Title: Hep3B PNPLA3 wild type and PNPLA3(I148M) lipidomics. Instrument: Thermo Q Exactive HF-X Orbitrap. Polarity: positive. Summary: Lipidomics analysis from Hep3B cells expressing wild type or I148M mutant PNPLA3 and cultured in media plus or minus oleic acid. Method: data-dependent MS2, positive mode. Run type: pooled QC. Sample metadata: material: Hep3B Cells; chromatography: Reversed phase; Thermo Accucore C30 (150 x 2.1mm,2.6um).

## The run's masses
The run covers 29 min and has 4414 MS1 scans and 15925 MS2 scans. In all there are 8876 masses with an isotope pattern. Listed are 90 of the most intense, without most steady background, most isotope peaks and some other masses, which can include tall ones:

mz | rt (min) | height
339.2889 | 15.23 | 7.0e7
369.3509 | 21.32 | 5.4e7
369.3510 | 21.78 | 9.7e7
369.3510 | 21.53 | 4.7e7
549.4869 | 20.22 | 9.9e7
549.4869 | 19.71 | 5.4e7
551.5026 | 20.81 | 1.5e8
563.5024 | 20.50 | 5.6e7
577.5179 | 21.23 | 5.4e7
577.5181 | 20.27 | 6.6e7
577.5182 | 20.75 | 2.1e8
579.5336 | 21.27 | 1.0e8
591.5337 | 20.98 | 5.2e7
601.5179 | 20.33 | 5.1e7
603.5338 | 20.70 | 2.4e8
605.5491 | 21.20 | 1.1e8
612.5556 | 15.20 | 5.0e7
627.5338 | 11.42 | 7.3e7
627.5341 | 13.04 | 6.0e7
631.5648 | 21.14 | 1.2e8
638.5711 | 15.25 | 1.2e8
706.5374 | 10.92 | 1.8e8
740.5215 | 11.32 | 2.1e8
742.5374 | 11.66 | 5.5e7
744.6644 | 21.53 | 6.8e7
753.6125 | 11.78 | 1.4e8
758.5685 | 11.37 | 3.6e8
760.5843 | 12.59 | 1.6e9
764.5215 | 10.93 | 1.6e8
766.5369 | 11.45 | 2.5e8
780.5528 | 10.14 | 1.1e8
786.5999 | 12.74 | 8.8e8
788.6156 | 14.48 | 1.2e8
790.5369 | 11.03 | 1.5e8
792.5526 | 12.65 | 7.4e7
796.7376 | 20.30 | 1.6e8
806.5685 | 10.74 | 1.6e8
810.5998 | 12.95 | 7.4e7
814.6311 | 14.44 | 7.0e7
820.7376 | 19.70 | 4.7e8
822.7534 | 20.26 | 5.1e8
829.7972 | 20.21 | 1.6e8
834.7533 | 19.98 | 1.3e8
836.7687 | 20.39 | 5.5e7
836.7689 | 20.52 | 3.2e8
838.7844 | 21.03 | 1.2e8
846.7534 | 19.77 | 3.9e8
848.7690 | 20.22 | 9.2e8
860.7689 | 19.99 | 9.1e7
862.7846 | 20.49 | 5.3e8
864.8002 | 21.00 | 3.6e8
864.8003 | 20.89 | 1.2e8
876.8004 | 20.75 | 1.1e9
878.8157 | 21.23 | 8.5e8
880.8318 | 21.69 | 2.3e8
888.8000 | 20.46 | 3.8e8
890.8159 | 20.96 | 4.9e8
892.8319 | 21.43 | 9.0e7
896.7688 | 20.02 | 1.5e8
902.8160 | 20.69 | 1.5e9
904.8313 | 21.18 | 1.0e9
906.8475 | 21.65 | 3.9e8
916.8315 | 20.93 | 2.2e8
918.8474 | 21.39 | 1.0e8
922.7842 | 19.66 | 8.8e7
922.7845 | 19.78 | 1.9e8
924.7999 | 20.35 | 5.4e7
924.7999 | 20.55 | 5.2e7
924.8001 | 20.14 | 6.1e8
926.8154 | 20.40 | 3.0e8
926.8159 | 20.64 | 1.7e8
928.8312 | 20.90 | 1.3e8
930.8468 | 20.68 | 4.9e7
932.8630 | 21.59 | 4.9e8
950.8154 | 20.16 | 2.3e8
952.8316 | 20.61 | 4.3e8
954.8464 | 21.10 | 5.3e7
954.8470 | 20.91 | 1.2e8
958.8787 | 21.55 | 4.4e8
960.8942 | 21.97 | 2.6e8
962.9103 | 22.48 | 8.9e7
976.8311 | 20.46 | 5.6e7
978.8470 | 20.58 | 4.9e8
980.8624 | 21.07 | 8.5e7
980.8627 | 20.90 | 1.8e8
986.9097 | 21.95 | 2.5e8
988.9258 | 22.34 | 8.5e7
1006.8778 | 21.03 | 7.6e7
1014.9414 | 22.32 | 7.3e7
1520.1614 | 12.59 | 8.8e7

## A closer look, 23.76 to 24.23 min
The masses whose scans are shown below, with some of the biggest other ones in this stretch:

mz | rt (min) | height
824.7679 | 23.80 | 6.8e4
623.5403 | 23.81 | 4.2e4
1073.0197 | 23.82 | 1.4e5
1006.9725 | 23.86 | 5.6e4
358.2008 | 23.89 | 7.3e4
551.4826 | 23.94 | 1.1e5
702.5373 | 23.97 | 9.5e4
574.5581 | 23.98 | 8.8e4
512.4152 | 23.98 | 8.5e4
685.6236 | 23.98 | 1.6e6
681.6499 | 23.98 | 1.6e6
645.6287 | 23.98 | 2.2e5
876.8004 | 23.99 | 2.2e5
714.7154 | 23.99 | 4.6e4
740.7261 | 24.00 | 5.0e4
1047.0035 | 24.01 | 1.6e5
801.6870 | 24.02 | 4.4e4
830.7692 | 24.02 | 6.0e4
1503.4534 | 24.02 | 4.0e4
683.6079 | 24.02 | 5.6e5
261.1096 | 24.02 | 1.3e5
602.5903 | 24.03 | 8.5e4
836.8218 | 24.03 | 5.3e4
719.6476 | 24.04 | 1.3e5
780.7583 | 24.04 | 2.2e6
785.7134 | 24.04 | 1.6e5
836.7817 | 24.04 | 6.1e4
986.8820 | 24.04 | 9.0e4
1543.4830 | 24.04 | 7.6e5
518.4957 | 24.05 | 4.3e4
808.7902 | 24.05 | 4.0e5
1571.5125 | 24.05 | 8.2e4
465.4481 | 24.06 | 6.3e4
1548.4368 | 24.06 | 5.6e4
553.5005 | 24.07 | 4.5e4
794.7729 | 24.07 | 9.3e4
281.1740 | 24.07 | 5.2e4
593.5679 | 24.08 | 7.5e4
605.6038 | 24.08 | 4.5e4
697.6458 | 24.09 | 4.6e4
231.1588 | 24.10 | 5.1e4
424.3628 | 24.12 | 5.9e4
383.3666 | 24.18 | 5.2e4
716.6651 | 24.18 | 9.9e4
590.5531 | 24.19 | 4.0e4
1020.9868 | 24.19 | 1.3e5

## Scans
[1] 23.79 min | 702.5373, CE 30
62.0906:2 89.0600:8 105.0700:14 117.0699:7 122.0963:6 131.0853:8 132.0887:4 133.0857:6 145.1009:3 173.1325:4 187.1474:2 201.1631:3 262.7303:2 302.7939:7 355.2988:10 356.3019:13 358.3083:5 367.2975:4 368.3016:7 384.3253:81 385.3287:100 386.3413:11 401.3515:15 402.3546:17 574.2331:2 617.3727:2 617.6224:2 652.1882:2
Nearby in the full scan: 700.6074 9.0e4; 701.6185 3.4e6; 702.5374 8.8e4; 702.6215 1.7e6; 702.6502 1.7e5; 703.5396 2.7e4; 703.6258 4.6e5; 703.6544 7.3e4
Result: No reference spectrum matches. No confident formula. The spectrum may be mixed.

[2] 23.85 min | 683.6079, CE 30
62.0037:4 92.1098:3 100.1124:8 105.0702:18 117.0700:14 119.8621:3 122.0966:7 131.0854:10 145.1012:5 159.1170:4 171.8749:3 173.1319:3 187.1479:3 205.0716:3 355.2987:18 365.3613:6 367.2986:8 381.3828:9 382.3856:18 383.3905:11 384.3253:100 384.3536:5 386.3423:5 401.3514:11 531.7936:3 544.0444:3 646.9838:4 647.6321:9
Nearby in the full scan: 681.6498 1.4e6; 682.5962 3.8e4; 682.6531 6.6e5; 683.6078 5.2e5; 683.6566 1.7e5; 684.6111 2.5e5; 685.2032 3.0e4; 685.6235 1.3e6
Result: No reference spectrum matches. No confident formula.

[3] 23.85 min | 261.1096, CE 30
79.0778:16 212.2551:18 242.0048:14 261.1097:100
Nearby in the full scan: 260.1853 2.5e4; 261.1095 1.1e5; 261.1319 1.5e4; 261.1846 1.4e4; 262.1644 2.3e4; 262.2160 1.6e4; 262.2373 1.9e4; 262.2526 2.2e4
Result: Composition C13H18NaO4+; not identified further. Another ion of the same compound would help confirm this.

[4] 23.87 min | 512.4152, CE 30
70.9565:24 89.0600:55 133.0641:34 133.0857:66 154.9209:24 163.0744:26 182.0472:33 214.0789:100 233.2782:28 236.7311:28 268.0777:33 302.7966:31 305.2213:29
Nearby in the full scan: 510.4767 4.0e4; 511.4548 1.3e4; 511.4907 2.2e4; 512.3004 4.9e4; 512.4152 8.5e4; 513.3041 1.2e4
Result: Ion formula probably C26H58NO8+. This spectrum alone may not be enough to confirm it.

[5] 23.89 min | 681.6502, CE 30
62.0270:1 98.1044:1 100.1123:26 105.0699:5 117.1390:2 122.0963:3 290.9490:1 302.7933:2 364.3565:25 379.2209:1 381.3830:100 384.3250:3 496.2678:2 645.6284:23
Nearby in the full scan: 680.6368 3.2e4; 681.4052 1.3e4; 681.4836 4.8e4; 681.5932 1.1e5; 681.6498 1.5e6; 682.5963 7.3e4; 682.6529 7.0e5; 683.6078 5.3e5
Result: Composition C42H85N2O4+; not identified further.

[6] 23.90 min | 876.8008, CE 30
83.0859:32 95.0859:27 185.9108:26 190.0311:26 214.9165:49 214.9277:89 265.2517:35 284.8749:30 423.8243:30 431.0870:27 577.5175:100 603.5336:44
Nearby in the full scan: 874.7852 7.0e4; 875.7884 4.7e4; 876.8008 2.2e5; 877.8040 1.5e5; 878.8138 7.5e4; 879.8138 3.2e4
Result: Level 3: TG 52:2 | C55H102O6 | [M+NH4]+.
Annotated peaks: 95.0859 = C7H11+ | 83.0859 = C6H11+

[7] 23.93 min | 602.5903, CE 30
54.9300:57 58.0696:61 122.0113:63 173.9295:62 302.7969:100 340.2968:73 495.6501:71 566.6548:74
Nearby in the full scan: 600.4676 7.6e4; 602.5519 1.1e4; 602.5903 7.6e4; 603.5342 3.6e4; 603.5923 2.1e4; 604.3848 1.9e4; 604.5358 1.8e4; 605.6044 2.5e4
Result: Likely inorganic or metal-containing ion.

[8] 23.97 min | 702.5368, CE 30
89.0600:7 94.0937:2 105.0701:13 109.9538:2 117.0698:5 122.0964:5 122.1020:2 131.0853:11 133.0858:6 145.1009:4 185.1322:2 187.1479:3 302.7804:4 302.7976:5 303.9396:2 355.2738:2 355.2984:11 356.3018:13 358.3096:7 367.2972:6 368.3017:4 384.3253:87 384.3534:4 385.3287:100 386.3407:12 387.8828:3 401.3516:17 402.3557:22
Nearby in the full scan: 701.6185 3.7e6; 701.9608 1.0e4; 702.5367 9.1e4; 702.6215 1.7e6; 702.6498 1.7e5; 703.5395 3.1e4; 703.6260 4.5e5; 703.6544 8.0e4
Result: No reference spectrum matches. No confident formula. The spectrum may be mixed.

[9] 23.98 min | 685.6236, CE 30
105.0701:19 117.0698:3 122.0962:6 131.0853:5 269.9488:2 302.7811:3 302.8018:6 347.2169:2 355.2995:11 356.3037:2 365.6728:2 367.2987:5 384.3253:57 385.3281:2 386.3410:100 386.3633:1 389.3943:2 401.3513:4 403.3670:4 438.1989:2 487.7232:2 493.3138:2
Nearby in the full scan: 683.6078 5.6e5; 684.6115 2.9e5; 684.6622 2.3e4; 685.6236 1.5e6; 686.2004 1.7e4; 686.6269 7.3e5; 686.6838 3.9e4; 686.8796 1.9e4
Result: Ion formula probably C44H81N2O3+.

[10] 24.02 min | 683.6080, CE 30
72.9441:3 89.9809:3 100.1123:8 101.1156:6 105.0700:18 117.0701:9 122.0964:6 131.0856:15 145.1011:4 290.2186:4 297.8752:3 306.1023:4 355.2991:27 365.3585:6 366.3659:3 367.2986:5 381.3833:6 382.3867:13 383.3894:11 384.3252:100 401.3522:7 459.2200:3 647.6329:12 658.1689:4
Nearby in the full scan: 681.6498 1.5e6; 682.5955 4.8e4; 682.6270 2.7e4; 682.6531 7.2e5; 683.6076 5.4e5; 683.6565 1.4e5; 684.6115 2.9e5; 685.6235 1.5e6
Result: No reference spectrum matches. No confident formula. Precursor loses HCl to 647.6329.

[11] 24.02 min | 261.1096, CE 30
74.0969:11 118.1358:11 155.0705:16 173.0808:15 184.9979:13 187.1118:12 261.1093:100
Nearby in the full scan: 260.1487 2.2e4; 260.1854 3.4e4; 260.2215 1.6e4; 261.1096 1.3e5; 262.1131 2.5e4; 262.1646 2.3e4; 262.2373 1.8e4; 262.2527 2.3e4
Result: Ion C13H18NaO4+, likely [M+Na]+ of C13H18O4; structure open. Another ion of the same compound would help confirm this.
Annotated peaks: 261.1093 = precursor | 187.1118 = C13H15O+ | 173.0808 = C8H13O4+ | 155.0705 = C8H11O3+

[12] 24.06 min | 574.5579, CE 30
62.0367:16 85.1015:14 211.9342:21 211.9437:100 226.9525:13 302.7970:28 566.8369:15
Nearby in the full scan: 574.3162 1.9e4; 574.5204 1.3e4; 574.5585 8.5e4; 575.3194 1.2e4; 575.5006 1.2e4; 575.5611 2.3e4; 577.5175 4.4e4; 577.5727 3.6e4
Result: Likely inorganic or metal-containing ion.

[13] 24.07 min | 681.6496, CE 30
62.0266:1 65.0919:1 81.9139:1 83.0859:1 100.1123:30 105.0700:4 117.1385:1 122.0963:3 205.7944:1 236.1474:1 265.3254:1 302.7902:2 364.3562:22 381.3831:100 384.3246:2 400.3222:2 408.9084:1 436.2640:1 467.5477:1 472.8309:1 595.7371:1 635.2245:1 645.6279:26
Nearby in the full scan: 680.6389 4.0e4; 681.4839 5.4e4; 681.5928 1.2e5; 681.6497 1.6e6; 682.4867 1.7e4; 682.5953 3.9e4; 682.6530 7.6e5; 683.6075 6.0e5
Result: Composition C42H85N2O4+; not identified further.

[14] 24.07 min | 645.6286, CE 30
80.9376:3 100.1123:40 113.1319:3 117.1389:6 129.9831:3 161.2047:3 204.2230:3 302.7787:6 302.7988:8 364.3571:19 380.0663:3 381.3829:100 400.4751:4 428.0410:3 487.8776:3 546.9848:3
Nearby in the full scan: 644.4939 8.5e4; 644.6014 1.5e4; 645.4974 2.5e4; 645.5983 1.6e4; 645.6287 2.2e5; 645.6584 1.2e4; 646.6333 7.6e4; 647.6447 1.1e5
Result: Composition C42H81N2O2+; not identified further.

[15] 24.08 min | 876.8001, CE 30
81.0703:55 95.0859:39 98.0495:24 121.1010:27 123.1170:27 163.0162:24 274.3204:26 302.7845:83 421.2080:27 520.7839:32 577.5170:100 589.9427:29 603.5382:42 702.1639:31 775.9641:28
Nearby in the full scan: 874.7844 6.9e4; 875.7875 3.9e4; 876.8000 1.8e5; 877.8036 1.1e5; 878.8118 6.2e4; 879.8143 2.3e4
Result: Level 3: TG 52:2 | C55H102O6 | [M+NH4]+.
Annotated peaks: 123.1170 = C9H15+ | 121.1010 = C9H13+ | 95.0859 = C7H11+ | 81.0703 = C6H9+

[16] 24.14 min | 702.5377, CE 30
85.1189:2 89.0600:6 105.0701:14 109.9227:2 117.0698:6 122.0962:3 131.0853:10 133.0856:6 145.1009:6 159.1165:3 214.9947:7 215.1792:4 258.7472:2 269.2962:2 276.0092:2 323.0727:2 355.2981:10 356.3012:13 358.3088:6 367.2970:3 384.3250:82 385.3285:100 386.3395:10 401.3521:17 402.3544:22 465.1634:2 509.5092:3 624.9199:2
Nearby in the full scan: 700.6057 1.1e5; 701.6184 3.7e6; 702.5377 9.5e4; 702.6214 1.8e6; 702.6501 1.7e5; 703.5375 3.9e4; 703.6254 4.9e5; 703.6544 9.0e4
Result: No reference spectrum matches. No confident formula. The spectrum may be mixed.

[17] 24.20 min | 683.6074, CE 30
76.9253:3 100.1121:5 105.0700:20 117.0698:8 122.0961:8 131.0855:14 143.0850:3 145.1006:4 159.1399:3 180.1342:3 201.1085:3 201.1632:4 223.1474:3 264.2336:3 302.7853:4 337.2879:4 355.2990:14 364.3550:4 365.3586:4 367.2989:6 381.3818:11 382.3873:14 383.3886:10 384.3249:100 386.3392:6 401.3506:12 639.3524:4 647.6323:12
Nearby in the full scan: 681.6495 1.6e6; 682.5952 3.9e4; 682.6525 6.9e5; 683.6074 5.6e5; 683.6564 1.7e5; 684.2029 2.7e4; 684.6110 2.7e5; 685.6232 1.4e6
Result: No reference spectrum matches. Tentative formulas, best first: C42H84O4P+, score 0.08. Precursor loses HCl to 647.6323.

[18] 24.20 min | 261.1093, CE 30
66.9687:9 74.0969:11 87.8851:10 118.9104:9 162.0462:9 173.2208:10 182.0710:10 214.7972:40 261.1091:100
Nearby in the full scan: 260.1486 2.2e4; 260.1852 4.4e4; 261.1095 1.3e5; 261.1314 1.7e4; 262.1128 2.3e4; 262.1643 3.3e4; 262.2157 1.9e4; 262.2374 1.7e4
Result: Composition C13H18NaO4+; not identified further. Another ion of the same compound would help confirm this.

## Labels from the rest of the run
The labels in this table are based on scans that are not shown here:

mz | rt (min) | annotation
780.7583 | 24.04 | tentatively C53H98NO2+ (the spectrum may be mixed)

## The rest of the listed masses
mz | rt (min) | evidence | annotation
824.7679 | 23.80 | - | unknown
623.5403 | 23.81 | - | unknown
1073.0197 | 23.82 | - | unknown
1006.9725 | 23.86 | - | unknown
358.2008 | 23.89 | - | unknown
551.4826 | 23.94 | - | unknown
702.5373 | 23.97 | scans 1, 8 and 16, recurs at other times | unknown (perhaps background, or a peak's tail)
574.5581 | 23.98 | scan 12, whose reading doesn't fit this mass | unknown
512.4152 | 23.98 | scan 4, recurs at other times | tentatively C26H58NO8+ (perhaps background, or a peak's tail)
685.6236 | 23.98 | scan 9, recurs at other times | tentatively C44H81N2O3+ (perhaps background, or a peak's tail)
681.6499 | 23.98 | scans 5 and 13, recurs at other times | probably C42H85N2O4+ (perhaps background, or a peak's tail)
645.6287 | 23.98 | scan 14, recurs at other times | probably C42H81N2O2+ (perhaps background, or a peak's tail)
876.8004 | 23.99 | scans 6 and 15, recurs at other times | TG 52:2, C55H102O6 [M+NH4]+ (perhaps background, or a peak's tail)
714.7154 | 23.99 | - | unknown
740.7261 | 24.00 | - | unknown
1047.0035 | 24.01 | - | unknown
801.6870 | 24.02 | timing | probably [M+K]+ of the molecule that gives 780.7583 (tentatively C53H94O2)
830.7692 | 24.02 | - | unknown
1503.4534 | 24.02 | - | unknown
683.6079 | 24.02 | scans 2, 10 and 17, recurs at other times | unknown (perhaps background, or a peak's tail)
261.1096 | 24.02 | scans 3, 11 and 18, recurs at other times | probably C13H18O4 [M+Na]+ (perhaps background, or a peak's tail)
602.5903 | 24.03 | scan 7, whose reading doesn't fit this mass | unknown
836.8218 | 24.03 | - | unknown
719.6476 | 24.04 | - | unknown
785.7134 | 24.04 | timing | probably [M+Na]+ of the molecule that gives 780.7583 (tentatively C53H94O2)
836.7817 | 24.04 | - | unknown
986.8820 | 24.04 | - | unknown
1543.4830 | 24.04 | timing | probably [2M+NH4]+ of the molecule that gives 780.7583 (tentatively C53H94O2)
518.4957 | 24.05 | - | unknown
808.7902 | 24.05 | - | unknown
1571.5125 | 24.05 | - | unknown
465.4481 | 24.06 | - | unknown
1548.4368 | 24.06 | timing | probably [2M+Na]+ of the molecule that gives 780.7583 (tentatively C53H94O2)
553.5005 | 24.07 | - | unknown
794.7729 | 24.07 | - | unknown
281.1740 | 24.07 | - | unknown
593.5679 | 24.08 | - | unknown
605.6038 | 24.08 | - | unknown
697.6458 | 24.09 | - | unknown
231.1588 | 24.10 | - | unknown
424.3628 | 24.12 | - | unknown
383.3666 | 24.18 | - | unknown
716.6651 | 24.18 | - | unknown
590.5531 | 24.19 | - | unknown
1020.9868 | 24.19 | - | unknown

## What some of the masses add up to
- At 24.04 min, 5 masses probably come from one molecule, C53H94O2: 780.7583 [M+NH4]+, 785.7134 [M+Na]+, 801.6870 [M+K]+, 1548.4368 [2M+Na]+ and 1543.4830 [2M+NH4]+.